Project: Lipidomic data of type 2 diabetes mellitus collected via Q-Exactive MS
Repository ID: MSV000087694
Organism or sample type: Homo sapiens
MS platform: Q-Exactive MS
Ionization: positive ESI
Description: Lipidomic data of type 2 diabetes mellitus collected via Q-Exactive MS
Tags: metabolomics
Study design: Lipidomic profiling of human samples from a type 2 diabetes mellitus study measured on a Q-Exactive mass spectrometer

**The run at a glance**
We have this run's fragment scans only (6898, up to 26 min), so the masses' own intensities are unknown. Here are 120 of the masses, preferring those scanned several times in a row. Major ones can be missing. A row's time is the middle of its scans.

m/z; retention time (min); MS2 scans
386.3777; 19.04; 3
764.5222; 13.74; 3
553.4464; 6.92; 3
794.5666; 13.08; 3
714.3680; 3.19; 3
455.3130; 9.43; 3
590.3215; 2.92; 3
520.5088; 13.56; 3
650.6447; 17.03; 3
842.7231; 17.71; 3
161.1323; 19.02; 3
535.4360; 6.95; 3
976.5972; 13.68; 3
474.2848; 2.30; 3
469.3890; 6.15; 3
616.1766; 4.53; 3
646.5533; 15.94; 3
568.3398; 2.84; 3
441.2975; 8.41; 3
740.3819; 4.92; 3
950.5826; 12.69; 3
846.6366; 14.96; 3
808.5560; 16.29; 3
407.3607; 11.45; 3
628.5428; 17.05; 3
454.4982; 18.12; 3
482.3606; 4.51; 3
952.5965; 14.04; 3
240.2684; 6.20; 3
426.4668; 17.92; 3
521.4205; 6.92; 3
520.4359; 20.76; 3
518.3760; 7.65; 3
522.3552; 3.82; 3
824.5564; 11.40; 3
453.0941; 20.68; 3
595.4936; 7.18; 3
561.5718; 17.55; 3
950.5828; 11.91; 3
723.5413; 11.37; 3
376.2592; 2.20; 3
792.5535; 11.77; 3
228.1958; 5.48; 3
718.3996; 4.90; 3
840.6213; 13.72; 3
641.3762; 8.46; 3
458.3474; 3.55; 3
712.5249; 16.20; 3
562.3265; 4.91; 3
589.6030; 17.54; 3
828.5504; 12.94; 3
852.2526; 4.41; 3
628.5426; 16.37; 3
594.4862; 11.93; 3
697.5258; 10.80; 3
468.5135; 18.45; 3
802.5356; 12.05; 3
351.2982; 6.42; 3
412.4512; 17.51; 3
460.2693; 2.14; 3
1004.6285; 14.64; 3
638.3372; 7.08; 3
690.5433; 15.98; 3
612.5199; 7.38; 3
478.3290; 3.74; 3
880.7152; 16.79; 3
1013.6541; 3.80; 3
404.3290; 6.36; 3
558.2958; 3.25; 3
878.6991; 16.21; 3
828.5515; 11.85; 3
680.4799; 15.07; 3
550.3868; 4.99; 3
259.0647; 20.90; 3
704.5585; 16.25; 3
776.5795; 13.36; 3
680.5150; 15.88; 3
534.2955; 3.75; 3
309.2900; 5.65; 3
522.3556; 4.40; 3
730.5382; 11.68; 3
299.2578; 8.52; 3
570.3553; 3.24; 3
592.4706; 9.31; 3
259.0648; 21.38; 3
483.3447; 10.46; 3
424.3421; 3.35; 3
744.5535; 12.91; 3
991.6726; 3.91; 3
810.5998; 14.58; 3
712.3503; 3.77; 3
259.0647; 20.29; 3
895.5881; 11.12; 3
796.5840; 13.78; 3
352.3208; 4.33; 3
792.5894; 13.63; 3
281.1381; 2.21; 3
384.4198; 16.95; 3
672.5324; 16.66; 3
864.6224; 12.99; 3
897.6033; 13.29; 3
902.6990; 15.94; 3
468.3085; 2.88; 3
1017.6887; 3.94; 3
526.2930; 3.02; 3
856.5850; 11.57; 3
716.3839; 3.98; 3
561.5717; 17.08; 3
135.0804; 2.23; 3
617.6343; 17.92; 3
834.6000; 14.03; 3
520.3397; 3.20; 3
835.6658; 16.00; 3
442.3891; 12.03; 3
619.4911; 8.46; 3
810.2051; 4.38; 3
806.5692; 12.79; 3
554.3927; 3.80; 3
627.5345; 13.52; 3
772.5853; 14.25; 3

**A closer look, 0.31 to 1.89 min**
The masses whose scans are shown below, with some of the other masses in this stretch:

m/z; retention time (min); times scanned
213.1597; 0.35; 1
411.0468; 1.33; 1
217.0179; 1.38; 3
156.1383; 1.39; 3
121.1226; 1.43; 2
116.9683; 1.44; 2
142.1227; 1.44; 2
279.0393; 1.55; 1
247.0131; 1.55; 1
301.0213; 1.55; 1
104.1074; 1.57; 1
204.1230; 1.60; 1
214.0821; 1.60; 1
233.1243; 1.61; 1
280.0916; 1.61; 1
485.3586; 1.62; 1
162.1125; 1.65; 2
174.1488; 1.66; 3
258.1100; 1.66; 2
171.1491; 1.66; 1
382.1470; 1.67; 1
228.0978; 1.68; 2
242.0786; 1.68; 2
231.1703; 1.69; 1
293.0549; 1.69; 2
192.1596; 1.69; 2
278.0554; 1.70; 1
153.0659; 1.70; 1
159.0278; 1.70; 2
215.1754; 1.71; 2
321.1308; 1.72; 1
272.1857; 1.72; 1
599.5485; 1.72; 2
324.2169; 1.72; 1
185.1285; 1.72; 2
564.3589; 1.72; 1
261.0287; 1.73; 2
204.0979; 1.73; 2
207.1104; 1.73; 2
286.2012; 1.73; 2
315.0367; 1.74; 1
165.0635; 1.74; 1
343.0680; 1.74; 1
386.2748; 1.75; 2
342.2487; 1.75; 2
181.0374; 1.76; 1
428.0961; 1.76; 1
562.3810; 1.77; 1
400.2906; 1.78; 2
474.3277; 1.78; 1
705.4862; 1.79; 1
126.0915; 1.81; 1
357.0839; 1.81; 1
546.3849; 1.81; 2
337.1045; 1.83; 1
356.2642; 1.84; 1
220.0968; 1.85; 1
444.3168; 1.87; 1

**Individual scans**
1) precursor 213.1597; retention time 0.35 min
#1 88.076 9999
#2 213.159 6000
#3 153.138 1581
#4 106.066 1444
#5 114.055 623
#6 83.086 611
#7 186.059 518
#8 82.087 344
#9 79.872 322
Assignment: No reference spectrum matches. Candidate ion formulas, none certain: C11H21N2O2+, score 0.74. Assuming C11H21N2O2+: fragments: 153.138 C9H17N2+, 114.055 C5H8NO2+, 106.066 C7H8N+, 88.076 C4H10NO+, 83.086 C6H11+. Losses from the precursor: C2H4O2 to 153.138.

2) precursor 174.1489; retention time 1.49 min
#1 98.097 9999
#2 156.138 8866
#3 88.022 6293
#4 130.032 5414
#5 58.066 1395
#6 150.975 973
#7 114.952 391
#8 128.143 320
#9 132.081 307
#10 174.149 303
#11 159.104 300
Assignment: Ion formula C9H20NO2+; adduct and structure open. Estimated probability 1.00.
Peak assignments: 58.066 C3H8N+; 98.097 C6H12N+; 156.138 C9H18NO+; 174.149 C9H20NO2+ precursor

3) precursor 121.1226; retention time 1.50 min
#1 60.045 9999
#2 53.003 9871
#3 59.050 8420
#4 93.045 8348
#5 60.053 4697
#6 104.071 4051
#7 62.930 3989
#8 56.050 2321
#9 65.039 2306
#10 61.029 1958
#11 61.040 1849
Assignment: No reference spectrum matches. No confident formula.

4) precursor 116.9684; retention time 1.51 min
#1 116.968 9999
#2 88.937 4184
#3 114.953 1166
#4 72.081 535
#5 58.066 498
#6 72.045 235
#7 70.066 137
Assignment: Reads as inorganic or metal-containing ion. Estimated probability 0.80.

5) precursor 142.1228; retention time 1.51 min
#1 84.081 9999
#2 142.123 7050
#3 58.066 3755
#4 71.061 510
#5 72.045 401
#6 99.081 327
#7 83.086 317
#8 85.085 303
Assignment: Ion C8H16NO+, likely [M+H]+ of C8H15NO; structure open. Estimated probability 0.72.
Peak assignments: 58.066 C3H8N+; 72.045 C3H6NO+; 84.081 C5H10N+; 142.123 C8H16NO+ precursor

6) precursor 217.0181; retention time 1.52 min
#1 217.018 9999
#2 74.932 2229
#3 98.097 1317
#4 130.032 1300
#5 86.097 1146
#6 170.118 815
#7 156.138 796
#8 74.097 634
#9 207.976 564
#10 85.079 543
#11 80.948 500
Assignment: Reads as inorganic or metal-containing ion. A better scan would help confirm this. Estimated probability 0.78.

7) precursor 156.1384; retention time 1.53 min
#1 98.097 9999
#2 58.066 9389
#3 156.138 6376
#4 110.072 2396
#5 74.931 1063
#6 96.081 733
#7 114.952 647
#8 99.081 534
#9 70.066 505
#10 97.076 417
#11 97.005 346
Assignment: Tentatively Triacetonamine, CC1(C)CC(=O)CC(C)(C)N1 (C9H17NO, [M+H]+). Estimated probability 0.66.
Peak assignments: 58.066 C3H8N+; 70.066 C4H8N+; 96.081 C6H10N+; 98.097 C6H12N+; 99.081 C6H11O+; 156.138 C9H18NO+ precursor
Possible structures for C9H17NO [M+H]+ (probability): Triacetonamine, CC1(C)CC(=O)CC(C)(C)N1: 0.66; none of these: 0.34

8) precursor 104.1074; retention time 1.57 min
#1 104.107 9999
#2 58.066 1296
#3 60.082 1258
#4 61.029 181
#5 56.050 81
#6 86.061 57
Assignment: [M]+ of C5H14NO: Choline, C[N+](C)(C)CCO. Estimated probability 0.91.
Peak assignments: 56.050 C3H6N+; 58.066 C3H8N+ dimethyliminium; 60.082 C3H10N+ protonated trimethylamine; 104.107 C5H14NO+ precursor
Possible structures for C5H14NO [M]+ (probability): Choline, C[N+](C)(C)CCO: 0.91; none of these: 0.09

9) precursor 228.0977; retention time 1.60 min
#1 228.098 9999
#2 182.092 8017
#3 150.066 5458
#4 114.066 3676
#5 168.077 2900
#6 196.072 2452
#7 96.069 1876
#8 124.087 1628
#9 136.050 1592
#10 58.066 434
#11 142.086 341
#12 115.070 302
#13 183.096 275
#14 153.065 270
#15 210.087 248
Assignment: Likely COC(=O)NC(Cc1cncn1C)C(=O)O (C9H13N3O4, [M+H]+). Estimated probability 0.75.
Peak assignments: 58.066 C3H8N+; 114.066 C4H8N3O+; 124.087 C6H10N3+; 136.050 C6H6N3O+; 142.086 C7H12NO2+; 150.066 C7H8N3O+; 168.077 C7H10N3O2+; 182.092 C8H12N3O2+; 196.072 C8H10N3O3+; 228.098 C9H14N3O4+ precursor
Possible structures for C9H13N3O4 [M+H]+ (probability): COC(=O)NC(Cc1cncn1C)C(=O)O: 0.75; none of these: 0.25

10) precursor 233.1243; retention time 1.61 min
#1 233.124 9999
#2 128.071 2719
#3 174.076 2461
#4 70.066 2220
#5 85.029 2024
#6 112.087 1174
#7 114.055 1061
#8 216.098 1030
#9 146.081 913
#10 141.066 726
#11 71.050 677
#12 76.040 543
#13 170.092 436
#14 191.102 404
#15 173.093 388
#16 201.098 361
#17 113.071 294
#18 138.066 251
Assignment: Level 3: related to the [M+H]+ ion of 3-hydroxybutyroyl arginine, CC(O)CC(=O)NC(=N)NCCCC(N)C(=O)O, with -C2H4 (-28.0313 Da). Ion C8H17N4O4+, neutral C8H16N4O4. The scaffold is a hypothesis.
Peak assignments: 70.066 C4H8N+; 71.050 C4H7O+; 76.040 C2H6NO2+; 85.029 C4H5O2+; 112.087 C5H10N3+; 113.071 C5H9N2O+; 114.055 C5H8NO2+; 128.071 C6H10NO2+; 138.066 C6H8N3O+; 141.066 C6H9N2O2+; 146.081 C6H12NO3+; 173.093 C7H13N2O3+; 174.076 C7H12NO4+; 191.102 C7H15N2O4+; 216.098 C8H14N3O4+; 233.124 C8H17N4O4+ precursor

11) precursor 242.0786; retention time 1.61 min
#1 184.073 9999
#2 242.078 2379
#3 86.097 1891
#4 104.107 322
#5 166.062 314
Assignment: Tentative composition C7H17NO6P+. A better scan would help confirm this. Estimated probability 0.73.
Peak assignments: 86.097 C5H12N+; 184.073 C5H15NO4P+; 242.078 C7H17NO6P+ precursor
Possible structures for C7H17NO6P [M+H]+ (probability): C[N+](C)(C)CCOP(=O)(O)OCC(=O)O: 0.24; none of these: 0.76

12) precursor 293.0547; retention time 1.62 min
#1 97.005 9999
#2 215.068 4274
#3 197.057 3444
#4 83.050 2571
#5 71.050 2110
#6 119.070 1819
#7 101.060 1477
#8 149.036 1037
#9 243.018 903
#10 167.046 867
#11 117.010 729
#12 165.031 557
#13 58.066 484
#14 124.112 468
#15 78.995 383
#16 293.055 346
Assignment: Ion C7H19O8P2+, likely [M+H]+ of C7H18O8P2; structure open. A better scan would help confirm this. Estimated probability 0.87.
Peak assignments: 71.050 C4H7O+; 83.050 C5H7O+; 97.005 CH6O3P+; 101.060 C5H9O2+; 119.070 C5H11O3+; 149.036 C5H10O3P+; 165.031 C5H10O4P+; 167.046 C5H12O4P+; 197.057 C6H14O5P+; 293.055 C7H19O8P2+ precursor
Possible structures for C7H18O8P2 [M+H]+ (probability): CP(=O)(O)OCC(CO)(CO)COP(C)(=O)O: 0.37; none of these: 0.63

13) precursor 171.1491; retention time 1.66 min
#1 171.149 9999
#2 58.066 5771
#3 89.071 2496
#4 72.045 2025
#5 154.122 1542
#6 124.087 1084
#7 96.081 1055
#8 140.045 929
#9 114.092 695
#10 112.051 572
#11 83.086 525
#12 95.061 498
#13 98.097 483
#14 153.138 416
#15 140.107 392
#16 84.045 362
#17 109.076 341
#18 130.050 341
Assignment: Ion C9H19N2O+, likely [M+H]+ of C9H18N2O; structure open. Estimated probability 0.81.
Peak assignments: 58.066 C3H8N+; 72.045 C3H6NO+; 83.086 C6H11+; 84.045 C4H6NO+; 89.071 C3H9N2O+; 96.081 C6H10N+; 98.097 C6H12N+; 109.076 C6H9N2+; 114.092 C6H12NO+; 140.107 C8H14NO+; 153.138 C9H17N2+; 154.122 C9H16NO+; 171.149 C9H19N2O+ precursor
Possible structures for C9H18N2O [M+H]+ (probability): CC1(C)CC(=NO)CC(C)(C)N1: 0.10; none of these: 0.90

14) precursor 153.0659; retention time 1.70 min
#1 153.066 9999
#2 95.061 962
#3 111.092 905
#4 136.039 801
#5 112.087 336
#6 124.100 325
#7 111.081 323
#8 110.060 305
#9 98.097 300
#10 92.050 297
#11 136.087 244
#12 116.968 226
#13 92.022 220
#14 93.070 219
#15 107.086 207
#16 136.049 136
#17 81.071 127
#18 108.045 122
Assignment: Ion C7H9N2O2+, likely [M+H]+ of C7H8N2O2; structure open.

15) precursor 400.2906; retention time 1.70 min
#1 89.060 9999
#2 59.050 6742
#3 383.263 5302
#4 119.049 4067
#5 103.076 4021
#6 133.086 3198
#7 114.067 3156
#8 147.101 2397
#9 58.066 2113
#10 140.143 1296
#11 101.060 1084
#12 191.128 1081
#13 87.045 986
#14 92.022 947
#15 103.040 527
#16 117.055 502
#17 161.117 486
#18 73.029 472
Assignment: Tentative composition C18H42NO8+. Estimated probability 0.81.
Peak assignments: 59.050 C3H7O+; 73.029 C3H5O2+; 87.045 C4H7O2+; 89.060 C4H9O2+; 101.060 C5H9O2+; 103.040 C4H7O3+; 103.076 C5H11O2+; 117.055 C5H9O3+; 119.049 C8H7O+; 133.086 C6H13O3+; 147.101 C7H15O3+; 161.117 C8H17O3+; 191.128 C9H19O4+

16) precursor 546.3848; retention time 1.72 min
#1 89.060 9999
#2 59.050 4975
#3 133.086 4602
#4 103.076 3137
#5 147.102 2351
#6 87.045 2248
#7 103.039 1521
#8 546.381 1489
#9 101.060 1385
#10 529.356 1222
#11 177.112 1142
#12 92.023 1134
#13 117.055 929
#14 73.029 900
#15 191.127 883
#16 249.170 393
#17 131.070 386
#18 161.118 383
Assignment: Tentative composition C25H56NO11+. Estimated probability 0.61.
Peak assignments: 59.050 C3H7O+; 73.029 C3H5O2+; 87.045 C4H7O2+; 89.060 C4H9O2+; 101.060 C5H9O2+; 103.039 C4H7O3+; 103.076 C5H11O2+; 117.055 C5H9O3+; 133.086 C6H13O3+; 147.102 C7H15O3+; 177.112 C8H17O4+; 546.381 C25H56NO11+ precursor
Possible structures for C25H52O11 [M+NH4]+ (probability): CCCCOCCOCCOCCOCCOCCOCCOCCOCCOCCOCCOC: 0.24; none of these: 0.76

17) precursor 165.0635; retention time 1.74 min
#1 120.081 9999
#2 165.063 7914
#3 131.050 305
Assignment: Tentative composition C6H10N2NaO2+. This ion alone may not settle the call. Much of the strong signal is not assigned to this ion.

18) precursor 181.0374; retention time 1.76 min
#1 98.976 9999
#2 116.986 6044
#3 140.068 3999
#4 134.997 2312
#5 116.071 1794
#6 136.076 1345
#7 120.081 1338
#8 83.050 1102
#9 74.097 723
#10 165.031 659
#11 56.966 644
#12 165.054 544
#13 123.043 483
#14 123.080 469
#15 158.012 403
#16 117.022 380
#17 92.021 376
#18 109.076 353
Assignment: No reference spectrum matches. No confident formula. Losses from the precursor: C2H6O to 134.997. Fragments with one fitting formula: 116.071 C5H10NO2+.

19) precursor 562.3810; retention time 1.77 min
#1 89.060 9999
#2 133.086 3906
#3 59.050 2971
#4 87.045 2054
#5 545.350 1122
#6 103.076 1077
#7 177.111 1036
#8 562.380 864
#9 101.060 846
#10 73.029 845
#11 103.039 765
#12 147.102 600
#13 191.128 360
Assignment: Ion C25H56NO12+, likely [M+NH4]+ of C25H52O12; structure open. Estimated probability 0.97. Class: Organooxygen compounds.
Peak assignments: 59.050 C3H7O+; 73.029 C3H5O2+; 87.045 C4H7O2+; 89.060 C4H9O2+; 101.060 C5H9O2+; 103.039 C4H7O3+; 103.076 C5H11O2+; 133.086 C6H13O3+; 147.102 C7H15O3+; 562.380 C25H56NO12+ precursor
Possible structures for C25H52O12 [M+NH4]+ (probability): CC(C)OCCOCCOCCOCCOCCOCCOCCOCCOCCOCCOCCO: 0.06; CCOCCOCCOCCOCCOCCOCCOCCOCCOCCOCCOCCOC: 0.05; CC(COCCOCCOCCOCCOCCO)OCC(C)OCC(C)OCCOCCOCCO (in silico): 0.04; none of these: 0.85

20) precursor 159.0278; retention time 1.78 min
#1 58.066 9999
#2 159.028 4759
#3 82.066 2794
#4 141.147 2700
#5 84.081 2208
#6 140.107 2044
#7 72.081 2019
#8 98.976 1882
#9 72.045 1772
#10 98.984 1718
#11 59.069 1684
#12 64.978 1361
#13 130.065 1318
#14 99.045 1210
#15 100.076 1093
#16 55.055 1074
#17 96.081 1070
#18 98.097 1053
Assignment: Reads as inorganic or metal-containing ion. A better scan would help confirm this. Estimated probability 0.74.

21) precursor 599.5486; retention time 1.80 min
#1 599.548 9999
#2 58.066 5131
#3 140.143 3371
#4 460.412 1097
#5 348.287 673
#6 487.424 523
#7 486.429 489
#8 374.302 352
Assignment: Tentative composition C35H67N8+. Estimated probability 0.70.
Peak assignments: 58.066 C3H8N+; 140.143 C9H18N+; 486.429 C28H52N7+; 487.424 C27H51N8+; 599.548 C35H67N8+ precursor
Possible structures for C35H66N8 [M+H]+ (probability): CC(C)(C)CC(C)(C)Nc1nc2nc(n1)N(C1CC(C)(C)NC(C)(C)C1)CCCCCCN2C1CC(C)(C)NC(C)(C)C1: 0.16; Cc1nc(NC2CCCCC2)nc(N(CCCCCCN(C)C2CC(C)(C)NC(C)(C)C2)C2CC(C)(C)NC(C)(C)C2)n1: 0.10; none of these: 0.74

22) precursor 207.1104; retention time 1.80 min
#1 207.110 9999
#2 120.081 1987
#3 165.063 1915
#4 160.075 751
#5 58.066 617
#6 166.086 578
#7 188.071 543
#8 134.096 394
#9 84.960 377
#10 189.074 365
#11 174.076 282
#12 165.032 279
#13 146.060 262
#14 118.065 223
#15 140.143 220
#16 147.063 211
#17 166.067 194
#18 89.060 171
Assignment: Ion C9H16N2NaO2+, likely [M+Na]+ of C9H16N2O2; structure open. This ion alone may not settle the call. Estimated probability 0.83.
Peak assignments: 58.066 C3H8N+; 118.065 C8H8N+; 120.081 C8H10N+; 134.096 C9H12N+; 165.063 C6H10N2NaO2+; 207.110 C9H16N2NaO2+ precursor

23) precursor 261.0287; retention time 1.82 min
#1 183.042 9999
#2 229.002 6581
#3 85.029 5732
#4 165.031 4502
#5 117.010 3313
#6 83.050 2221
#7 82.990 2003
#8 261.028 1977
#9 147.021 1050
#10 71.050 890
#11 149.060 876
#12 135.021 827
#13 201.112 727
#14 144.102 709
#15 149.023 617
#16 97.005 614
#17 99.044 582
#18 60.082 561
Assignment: Reads as calcium adduct ion (CaC8H13O7+). Estimated probability 0.67.

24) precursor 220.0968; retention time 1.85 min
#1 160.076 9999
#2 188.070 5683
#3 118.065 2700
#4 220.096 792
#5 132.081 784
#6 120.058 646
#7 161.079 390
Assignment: Ion formula C12H14NO3+; adduct and structure open. Estimated probability 1.00.
Peak assignments: 118.065 C8H8N+; 132.081 C9H10N+; 160.076 C10H10NO+; 188.070 C11H10NO2+; 220.096 C12H14NO3+ precursor

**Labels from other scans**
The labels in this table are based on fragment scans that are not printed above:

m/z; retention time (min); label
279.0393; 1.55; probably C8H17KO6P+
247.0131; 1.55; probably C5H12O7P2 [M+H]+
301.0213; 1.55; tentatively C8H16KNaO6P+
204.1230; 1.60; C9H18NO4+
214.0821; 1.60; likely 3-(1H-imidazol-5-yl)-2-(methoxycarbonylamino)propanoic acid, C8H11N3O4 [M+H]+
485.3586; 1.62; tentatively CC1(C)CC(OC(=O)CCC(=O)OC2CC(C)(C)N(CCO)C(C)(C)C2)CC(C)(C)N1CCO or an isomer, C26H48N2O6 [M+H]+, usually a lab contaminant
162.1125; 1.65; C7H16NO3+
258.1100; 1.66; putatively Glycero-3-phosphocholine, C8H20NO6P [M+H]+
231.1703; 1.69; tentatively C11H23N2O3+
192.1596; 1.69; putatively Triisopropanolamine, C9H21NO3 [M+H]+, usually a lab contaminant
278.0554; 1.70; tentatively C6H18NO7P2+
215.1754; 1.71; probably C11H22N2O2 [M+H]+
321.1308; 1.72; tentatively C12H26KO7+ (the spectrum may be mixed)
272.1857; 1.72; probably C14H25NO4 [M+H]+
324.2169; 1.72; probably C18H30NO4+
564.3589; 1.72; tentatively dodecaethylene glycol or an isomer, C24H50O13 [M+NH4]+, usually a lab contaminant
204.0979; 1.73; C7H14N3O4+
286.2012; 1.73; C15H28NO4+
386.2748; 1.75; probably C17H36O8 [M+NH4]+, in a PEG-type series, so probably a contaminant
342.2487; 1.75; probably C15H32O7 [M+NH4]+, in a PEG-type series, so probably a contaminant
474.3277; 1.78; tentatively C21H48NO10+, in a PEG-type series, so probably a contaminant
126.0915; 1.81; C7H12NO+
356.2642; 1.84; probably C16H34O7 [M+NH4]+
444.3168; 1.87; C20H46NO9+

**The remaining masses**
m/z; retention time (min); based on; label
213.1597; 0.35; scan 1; unassigned
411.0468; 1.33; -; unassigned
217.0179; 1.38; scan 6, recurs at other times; probably an inorganic or metal-containing ion (perhaps background, or a peak's tail)
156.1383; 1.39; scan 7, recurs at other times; tentatively Triacetonamine, C9H17NO [M+H]+, usually a lab contaminant (perhaps background, or a peak's tail)
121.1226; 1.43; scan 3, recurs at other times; unassigned (perhaps background, or a peak's tail)
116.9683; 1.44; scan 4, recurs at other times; probably an inorganic or metal-containing ion (perhaps background, or a peak's tail)
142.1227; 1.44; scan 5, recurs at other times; probably C8H15NO [M+H]+ (perhaps background, or a peak's tail)
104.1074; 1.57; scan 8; Choline, C5H14NO [M]+
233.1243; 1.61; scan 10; probably C8H16N4O4 [M+H]+
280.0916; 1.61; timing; probably [M+Na]+ of the molecule that gives 258.1100 (putatively Glycero-3-phosphocholine)
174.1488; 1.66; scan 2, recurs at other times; C9H20NO2+ (perhaps background, or a peak's tail)
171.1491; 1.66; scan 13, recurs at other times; probably C9H18N2O [M+H]+ (perhaps background, or a peak's tail)
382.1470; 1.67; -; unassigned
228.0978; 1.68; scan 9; likely COC(=O)NC(Cc1cncn1C)C(=O)O, C9H13N3O4 [M+H]+
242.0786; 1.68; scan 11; tentatively C7H17NO6P+
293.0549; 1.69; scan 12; probably C7H18O8P2 [M+H]+
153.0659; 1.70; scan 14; probably C7H8N2O2 [M+H]+
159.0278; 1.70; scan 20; probably an inorganic or metal-containing ion
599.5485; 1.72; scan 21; tentatively C35H67N8+
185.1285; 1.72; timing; probably [M+H]+ of the molecule that gives 207.1104 (C9H16N2O2)
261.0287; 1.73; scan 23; probably a calcium adduct ion
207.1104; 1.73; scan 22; probably C9H16N2O2 [M+Na]+
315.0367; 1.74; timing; probably [M+Na]+ of the molecule that gives 293.0549 (C7H18O8P2)
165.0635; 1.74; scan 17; tentatively C6H10N2NaO2+ (the spectrum may be mixed)
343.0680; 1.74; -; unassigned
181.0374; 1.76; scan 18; unassigned
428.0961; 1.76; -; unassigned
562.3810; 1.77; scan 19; probably C25H52O12 [M+NH4]+, in a PEG-type series, so probably a contaminant
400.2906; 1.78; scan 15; tentatively C18H42NO8+
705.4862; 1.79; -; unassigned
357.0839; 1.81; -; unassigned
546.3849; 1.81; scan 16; tentatively C25H56NO11+
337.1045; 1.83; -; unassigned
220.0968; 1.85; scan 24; C12H14NO3+

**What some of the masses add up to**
- At 1.66 min, 2 masses probably come from one molecule, putatively Glycero-3-phosphocholine (C8H20NO6P): 258.1100 [M+H]+ and 280.0916 [M+Na]+.
- At 1.69 min, 2 masses probably come from one molecule, C7H18O8P2: 293.0549 [M+H]+ and 315.0367 [M+Na]+.
- At 1.73 min, 2 masses probably come from one molecule, C9H16N2O2: 207.1104 [M+Na]+ and 185.1285 [M+H]+.